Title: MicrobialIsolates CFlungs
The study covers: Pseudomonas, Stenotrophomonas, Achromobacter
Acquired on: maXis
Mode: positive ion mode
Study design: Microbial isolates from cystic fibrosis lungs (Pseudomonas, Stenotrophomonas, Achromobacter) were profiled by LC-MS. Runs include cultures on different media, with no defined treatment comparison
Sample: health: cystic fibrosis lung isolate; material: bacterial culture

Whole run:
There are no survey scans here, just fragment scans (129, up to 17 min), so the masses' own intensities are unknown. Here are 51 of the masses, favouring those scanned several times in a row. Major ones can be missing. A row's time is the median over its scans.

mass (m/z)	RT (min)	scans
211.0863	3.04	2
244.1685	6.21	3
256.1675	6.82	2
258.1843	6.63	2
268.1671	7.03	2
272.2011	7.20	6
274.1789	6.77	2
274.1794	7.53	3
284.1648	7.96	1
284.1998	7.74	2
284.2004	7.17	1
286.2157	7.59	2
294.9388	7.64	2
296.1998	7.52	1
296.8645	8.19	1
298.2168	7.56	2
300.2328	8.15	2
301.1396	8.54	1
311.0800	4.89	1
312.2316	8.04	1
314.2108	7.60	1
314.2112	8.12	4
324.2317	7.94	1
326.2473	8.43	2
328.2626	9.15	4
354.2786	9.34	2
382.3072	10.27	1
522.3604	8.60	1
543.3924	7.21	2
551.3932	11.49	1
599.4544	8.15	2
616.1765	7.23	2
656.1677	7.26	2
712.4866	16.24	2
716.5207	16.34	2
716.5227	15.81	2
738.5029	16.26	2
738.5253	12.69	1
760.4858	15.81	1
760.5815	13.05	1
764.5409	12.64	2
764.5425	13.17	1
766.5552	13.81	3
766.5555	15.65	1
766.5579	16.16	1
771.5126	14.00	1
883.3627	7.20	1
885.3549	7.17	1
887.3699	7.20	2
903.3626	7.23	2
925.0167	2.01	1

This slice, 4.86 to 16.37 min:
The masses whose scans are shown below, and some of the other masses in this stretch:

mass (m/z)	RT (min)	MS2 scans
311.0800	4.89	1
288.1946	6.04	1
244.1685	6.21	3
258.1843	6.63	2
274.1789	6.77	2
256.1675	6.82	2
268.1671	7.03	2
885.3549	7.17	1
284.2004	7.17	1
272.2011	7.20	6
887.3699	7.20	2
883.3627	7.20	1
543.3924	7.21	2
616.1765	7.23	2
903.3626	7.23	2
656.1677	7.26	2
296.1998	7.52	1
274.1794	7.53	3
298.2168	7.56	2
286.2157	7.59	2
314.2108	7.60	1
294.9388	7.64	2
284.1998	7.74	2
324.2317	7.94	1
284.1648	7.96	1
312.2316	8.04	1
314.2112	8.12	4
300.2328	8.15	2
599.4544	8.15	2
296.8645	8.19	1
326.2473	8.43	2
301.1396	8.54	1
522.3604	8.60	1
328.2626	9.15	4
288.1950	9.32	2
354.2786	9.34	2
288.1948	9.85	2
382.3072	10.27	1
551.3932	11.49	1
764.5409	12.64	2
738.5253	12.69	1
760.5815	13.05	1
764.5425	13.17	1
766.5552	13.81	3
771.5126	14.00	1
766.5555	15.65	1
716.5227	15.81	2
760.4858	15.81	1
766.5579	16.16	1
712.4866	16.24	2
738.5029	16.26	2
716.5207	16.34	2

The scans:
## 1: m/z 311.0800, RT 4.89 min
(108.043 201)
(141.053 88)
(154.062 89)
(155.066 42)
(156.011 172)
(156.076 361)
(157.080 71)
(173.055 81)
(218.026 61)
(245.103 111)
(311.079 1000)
[M+H]+ of C12H14N4O4S, probably Sulfadimethoxine, COc1cc(NS(=O)(=O)c2ccc(N)cc2)nc(OC)n1.
Chance of each structure for C12H14N4O4S [M+H]+: Sulfadimethoxine, COc1cc(NS(=O)(=O)c2ccc(N)cc2)nc(OC)n1 77%; sulphamoprine, COc1cc(OC)nc(NS(=O)(=O)c2ccc(N)cc2)n1 9%; Sulfadoxine, COc1ncnc(NS(=O)(=O)c2ccc(N)cc2)c1OC 5%; something else 9%
Assigned peaks: 311.079 = precursor; 245.103 = C12H13N4O2+; 218.026 = C11H8NO2S+; 173.055 = C6H9N2O4+; 156.076 = C6H10N3O2+ from *Nc1cc(OC)nc(OC)n1; 156.011 = C6H6NO2S+ from *S(=O)(=O)c1ccc(N)cc1

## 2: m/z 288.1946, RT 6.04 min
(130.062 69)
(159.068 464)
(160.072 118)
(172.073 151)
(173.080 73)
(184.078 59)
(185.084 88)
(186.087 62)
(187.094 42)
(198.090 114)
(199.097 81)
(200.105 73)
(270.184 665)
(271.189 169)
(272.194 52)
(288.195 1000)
Precursor loses H2O to 270.184. Formula candidates: C18H26NO2+ 0.91. Top candidate: [M+H]+ of C18H25NO2. Assuming C18H26NO2+: fragment formulas: 270.184 C18H24NO+, 200.105 C13H14NO+. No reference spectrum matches.

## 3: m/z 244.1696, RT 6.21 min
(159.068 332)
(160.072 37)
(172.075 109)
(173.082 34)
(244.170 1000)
[M+H]+ of HHQ (C16H21NO); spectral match. CCCCCCCc1cc(=O)c2ccccc2[nH]1.
Assigned peaks: 244.170 = precursor; 172.075 = C11H10NO+ from *CCc1cc(=O)c2ccccc2[nH]1

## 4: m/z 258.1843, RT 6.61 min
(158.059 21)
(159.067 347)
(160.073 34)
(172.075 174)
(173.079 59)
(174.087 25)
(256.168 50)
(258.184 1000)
C17H24NO+; most likely C17H23NO as [M+H]+. No structure assigned.
Chance of each structure for C17H23NO [M+H]+: 2-n-octyl-4-hydroxyquinoline, CCCCCCCCc1cc(=O)c2ccccc2[nH]1 31%; 2-(5-methylheptyl)-1H-quinolin-4-one, CCC(C)CCCCc1cc(=O)c2ccccc2[nH]1 4%; something else 65%
Assigned peaks: 258.184 = precursor; 172.075 = C11H10NO+; 158.059 = C10H8NO+

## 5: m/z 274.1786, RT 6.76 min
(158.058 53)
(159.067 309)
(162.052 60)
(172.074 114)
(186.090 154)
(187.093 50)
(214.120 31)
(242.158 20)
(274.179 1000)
C17H24NO2+; most likely C17H23NO2 as [M+H]+. No structure assigned. Likely class: Quinolines and derivatives.
Assigned peaks: 274.179 = precursor; 186.090 = C12H12NO+; 172.074 = C11H10NO+

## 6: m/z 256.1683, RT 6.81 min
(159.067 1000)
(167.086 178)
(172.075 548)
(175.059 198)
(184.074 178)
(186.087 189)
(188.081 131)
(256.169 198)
The ion is C17H22NO+.
Assigned peaks: 256.169 = precursor; 172.075 = C11H10NO+; 167.086 = C13H11+

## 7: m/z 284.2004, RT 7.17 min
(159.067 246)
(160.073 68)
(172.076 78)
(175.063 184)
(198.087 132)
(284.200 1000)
C19H26NO+; most likely C19H25NO as [M+H]+. No structure assigned.

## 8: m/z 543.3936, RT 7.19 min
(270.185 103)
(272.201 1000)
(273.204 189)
Best ion formula, uncertain: C36H51N2O2+.
Assigned peaks: 272.201 = C18H26NO+; 270.185 = C18H24NO+

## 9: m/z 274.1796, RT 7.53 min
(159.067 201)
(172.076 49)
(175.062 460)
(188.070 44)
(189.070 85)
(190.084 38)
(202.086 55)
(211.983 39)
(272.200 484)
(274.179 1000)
C17H24NO2+; most likely C17H23NO2 as [M+H]+. No structure assigned.
Chance of each structure for C17H23NO2 [M+H]+: 1-hydroxy-2-octylquinolin-4-one, CCCCCCCCc1cc(=O)c2ccccc2n1O 11%; 3-hydroxy-2-octyl-1H-quinolin-4-one, CCCCCCCCc1nc2ccccc2c(O)c1O (in silico) 11%; 2-heptyl-1-methoxy-4(1H)-quinolinone, CCCCCCCc1cc(=O)c2ccccc2n1OC 7%; CCCCCCCc1[nH]c2ccccc2c(=O)c1OC (in silico) 3%; something else 68%
Assigned peaks: 274.179 = precursor; 202.086 = C12H12NO2+; 190.084 = C11H12NO2+; 188.070 = C11H10NO2+; 172.076 = C11H10NO+

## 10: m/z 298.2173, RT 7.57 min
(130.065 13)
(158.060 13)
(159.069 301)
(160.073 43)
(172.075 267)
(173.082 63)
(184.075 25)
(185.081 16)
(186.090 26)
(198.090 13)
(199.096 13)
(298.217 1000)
Tentatively CCCCCCCCC=CCc1cc(=O)c2ccccc2[nH]1 or a related isomer (C20H27NO, [M+H]+).
Assigned peaks: 298.217 = precursor; 198.090 = C13H12NO+; 186.090 = C12H12NO+; 184.075 = C12H10NO+; 172.075 = C11H10NO+; 158.060 = C10H8NO+; 130.065 = C9H8N+

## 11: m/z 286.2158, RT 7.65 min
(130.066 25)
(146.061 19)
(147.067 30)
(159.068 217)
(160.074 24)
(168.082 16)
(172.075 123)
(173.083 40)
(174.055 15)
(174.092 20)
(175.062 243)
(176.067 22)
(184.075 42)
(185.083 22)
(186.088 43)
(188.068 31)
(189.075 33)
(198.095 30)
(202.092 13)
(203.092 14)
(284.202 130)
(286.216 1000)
The ion is C19H28NO+.

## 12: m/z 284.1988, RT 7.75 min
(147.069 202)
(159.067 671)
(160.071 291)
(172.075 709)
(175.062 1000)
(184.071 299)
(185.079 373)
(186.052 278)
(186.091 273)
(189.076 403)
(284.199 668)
The ion is C19H26NO+. This scan alone may not settle the call.

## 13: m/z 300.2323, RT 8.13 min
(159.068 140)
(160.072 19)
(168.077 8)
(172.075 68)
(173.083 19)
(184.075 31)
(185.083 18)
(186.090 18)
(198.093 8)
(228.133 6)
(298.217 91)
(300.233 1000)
Likely 2-Undecyl-4(1H)-quinolinone, CCCCCCCCCCCc1cc(=O)c2ccccc2[nH]1 or a close isomer (C20H29NO, [M+H]+).
Assigned peaks: 300.233 = precursor; 186.090 = C12H12NO+; 172.075 = C11H10NO+

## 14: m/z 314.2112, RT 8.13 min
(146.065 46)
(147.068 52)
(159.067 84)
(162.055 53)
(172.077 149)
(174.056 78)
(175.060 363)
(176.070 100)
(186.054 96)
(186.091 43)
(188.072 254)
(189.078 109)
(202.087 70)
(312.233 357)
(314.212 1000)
C20H28NO2+; most likely C20H27NO2 as [M+H]+. No structure assigned.
Chance of each structure for C20H27NO2 [M+H]+: 1-hydroxy-2-[(Z)-undec-4-enyl]quinolin-4-one, CCCCCCC=CCCCc1cc(=O)c2ccccc2n1O 27%; 1-methoxy-3-methyl-2-[(E)-non-2-enyl]quinolin-4-one, CCCCCCC=CCc1c(C)c(=O)c2ccccc2n1OC 4%; something else 69%
Assigned peaks: 314.212 = precursor; 202.087 = C12H12NO2+; 188.072 = C11H10NO2+; 186.091 = C12H12NO+; 186.054 = C11H8NO2+; 176.070 = C10H10NO2+; 174.056 = C10H8NO2+; 172.077 = C11H10NO+; 162.055 = C9H8NO2+

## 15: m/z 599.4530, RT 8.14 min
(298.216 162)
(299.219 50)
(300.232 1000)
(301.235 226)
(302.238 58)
Appears at about the same time as scan 13, and together they fit one molecule, C20H29NO, as [M+H]+ there and [2M+H]+ here. The ion is then C40H59N2O2+.
Assigned peaks: 300.232 = C20H30NO+; 298.216 = C20H28NO+

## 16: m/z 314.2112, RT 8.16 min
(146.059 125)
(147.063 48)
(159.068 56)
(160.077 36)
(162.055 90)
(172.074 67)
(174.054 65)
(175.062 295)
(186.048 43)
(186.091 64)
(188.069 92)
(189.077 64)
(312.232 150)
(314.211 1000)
C20H28NO2+; most likely C20H27NO2 as [M+H]+. No structure assigned.
Chance of each structure for C20H27NO2 [M+H]+: 1-hydroxy-2-[(Z)-undec-4-enyl]quinolin-4-one, CCCCCCC=CCCCc1cc(=O)c2ccccc2n1O 27%; 1-methoxy-3-methyl-2-[(E)-non-2-enyl]quinolin-4-one, CCCCCCC=CCc1c(C)c(=O)c2ccccc2n1OC 4%; something else 69%
Assigned peaks: 314.211 = precursor; 188.069 = C11H10NO2+; 186.091 = C12H12NO+; 174.054 = C10H8NO2+; 172.074 = C11H10NO+; 162.055 = C9H8NO2+; 160.077 = C10H10NO+; 146.059 = C9H8NO+

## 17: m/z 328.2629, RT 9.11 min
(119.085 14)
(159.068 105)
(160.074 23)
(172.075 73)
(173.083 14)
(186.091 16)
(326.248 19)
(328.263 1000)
Tentatively 2-Tridecyl-1H-quinolin-4-one, CCCCCCCCCCCCCc1cc(=O)c2ccccc2[nH]1 or a related isomer (C22H33NO, [M+H]+).
Assigned peaks: 328.263 = precursor; 186.091 = C12H12NO+; 172.075 = C11H10NO+; 119.085 = C9H11+

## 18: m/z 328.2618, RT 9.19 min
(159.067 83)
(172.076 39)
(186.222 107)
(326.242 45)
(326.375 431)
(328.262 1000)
The ion is C22H34NO+.

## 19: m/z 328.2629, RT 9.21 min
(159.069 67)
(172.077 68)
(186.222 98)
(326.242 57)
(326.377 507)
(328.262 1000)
The ion is C22H34NO+.

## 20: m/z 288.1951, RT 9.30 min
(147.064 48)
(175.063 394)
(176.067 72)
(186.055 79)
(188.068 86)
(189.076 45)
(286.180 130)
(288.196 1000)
The ion is C18H26NO2+.

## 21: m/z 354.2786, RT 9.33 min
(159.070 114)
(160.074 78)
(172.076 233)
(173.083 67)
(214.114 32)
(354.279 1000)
C24H36NO+; most likely C24H35NO as [M+H]+. No structure assigned. This scan alone may not settle the call.
Chance of each structure for C24H35NO [M+H]+: CCCCCCCCC=CCCCCCc1cc(=O)c2ccccc2[nH]1 (in silico) 10%; something else 90%
Assigned peaks: 354.279 = precursor; 172.076 = C11H10NO+

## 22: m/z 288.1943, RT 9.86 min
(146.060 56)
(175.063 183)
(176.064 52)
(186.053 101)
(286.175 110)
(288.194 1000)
The ion is C18H26NO2+. This scan alone may not settle the call.

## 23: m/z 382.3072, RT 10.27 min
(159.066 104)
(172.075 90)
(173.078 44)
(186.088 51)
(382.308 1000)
Best ion formula, uncertain: C26H40NO+. This scan alone may not settle the call.

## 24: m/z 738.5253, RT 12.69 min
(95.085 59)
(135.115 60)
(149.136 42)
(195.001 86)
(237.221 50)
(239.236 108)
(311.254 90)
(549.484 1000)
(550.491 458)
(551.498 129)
Best ion formula, uncertain: C38H77NO10P+.
Assigned peaks: 550.491 = C31H69NO4P+; 239.236 = C16H31O+; 237.221 = C16H29O+; 135.115 = C10H15+; 95.085 = C7H11+

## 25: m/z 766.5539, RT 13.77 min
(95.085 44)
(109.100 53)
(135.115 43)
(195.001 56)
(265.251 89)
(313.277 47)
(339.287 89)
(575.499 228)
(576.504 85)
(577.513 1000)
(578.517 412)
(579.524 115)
The ion is C40H81NO10P+.
Assigned peaks: 339.287 = C21H39O3+; 265.251 = C18H33O+; 109.100 = C8H13+; 95.085 = C7H11+

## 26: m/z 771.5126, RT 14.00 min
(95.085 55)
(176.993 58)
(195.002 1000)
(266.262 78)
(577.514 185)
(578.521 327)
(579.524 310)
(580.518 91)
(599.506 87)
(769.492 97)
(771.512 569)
C40H77NaO10P+; most likely C40H77O10P as [M+Na]+. No structure assigned.
Assigned peaks: 771.512 = precursor; 195.002 = C3H9NaO6P+; 176.993 = C3H7NaO5P+; 95.085 = C7H11+

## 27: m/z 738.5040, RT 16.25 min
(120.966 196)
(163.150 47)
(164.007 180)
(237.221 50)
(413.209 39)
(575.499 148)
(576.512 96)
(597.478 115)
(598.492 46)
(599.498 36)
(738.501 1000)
The ion is C39H74NNaO8P+.
Assigned peaks: 738.501 = precursor; 164.007 = C2H8NNaO4P+

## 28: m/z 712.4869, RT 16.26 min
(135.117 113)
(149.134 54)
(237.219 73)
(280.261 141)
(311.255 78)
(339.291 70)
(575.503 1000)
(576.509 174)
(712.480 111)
Formula candidates: C39H71NO8P+ 0.09. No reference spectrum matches.

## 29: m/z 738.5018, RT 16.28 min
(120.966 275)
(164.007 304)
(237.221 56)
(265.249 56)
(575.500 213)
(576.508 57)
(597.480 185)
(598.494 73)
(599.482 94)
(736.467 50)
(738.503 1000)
C39H74NNaO8P+; most likely C39H74NO8P as [M+Na]+. No structure assigned.
Assigned peaks: 738.503 = precursor; 265.249 = C16H34NaO+; 164.007 = C2H8NNaO4P+

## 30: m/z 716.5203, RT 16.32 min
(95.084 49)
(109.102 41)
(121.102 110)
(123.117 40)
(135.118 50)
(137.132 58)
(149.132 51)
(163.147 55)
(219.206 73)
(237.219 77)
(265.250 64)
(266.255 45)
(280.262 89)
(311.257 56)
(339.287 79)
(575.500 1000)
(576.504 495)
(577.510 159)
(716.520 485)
Elutes with scan 29, and the two masses fit one molecule, C39H74NO8P, as [M+Na]+ there and [M+H]+ here. phosphatidylethanolamine; PE 34:2; C39H74NO8P; [M+H]+.
Assigned peaks: 716.520 = precursor; 575.500 = C37H67O4+; 339.287 = C21H39O3+; 311.257 = C19H35O3+; 280.262 = C18H34NO+; 265.250 = C18H33O+; 237.219 = C16H29O+; 163.147 = C12H19+; 149.132 = C11H17+; 137.132 = C10H17+; 123.117 = C9H15+; 121.102 = C9H13+; 109.102 = C8H13+; 95.084 = C7H11+

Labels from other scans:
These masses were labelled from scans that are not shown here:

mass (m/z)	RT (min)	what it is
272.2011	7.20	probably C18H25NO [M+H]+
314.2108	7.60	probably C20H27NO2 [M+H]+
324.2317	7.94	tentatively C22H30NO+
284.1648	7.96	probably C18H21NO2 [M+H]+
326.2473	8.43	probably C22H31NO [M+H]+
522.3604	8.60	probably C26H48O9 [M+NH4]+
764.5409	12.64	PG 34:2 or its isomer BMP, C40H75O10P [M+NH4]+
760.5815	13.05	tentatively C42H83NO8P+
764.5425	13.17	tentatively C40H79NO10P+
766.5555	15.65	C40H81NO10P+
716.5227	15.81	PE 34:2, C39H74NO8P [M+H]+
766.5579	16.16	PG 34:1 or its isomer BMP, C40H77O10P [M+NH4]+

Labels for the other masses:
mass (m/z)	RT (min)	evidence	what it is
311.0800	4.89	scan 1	likely Sulfadimethoxine, C12H14N4O4S [M+H]+, often an added standard
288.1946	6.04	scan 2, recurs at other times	unlabelled (perhaps background, or a peak's tail)
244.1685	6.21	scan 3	putatively HHQ, C16H21NO [M+H]+
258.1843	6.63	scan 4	probably C17H23NO [M+H]+
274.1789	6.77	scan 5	probably C17H23NO2 [M+H]+
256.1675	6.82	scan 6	C17H22NO+
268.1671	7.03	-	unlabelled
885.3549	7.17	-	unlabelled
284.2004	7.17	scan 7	probably C19H25NO [M+H]+
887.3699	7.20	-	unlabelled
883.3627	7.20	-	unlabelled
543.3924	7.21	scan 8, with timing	probably [2M+H]+ of the molecule that gives 272.2011 (C18H25NO)
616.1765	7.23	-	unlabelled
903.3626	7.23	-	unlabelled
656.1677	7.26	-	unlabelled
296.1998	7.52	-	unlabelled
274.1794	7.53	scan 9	probably C17H23NO2 [M+H]+
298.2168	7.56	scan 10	tentatively CCCCCCCCC=CCc1cc(=O)c2ccccc2[nH]1 or an isomer, C20H27NO [M+H]+
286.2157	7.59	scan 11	probably C19H28NO+
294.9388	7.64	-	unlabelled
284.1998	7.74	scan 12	probably C19H26NO+
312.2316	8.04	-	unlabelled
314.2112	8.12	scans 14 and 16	probably C20H27NO2 [M+H]+
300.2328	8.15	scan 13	likely 2-Undecyl-4(1H)-quinolinone or an isomer, C20H29NO [M+H]+
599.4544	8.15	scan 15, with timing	probably [2M+H]+ of the molecule that gives 300.2328 (likely 2-Undecyl-4(1H)-quinolinone or an isomer)
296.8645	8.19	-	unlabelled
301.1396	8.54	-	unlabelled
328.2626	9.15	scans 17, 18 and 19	tentatively 2-Tridecyl-1H-quinolin-4-one or an isomer, C22H33NO [M+H]+
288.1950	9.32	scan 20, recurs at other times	probably C18H26NO2+ (perhaps background, or a peak's tail)
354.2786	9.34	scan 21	probably C24H35NO [M+H]+
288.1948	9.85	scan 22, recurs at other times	probably C18H26NO2+ (perhaps background, or a peak's tail)
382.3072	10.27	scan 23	tentatively C26H40NO+
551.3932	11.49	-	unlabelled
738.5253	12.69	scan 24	tentatively C38H77NO10P+
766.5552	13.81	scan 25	C40H81NO10P+
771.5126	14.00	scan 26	probably C40H77O10P [M+Na]+
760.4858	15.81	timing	probably [M+2Na-H]+ of the molecule that gives 716.5227 (PE 34:2)
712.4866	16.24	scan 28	unlabelled
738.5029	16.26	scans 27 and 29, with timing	probably [M+Na]+ of the molecule that gives 716.5207 (PE 34:2)
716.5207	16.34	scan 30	PE 34:2, C39H74NO8P [M+H]+

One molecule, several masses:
- At 7.20 min, 2 masses probably come from one molecule, C18H25NO: 272.2011 [M+H]+ and 543.3924 [2M+H]+.
- At 8.15 min, 2 masses probably come from one molecule, likely 2-Undecyl-4(1H)-quinolinone or an isomer (C20H29NO): 300.2328 [M+H]+ and 599.4544 [2M+H]+.
- At 15.81 min, 2 masses probably come from one molecule, PE 34:2 (C39H74NO8P): 716.5227 [M+H]+ and 760.4858 [M+2Na-H]+.
- At 16.34 min, 2 masses probably come from one molecule, PE 34:2 (C39H74NO8P): 716.5207 [M+H]+ and 738.5029 [M+Na]+.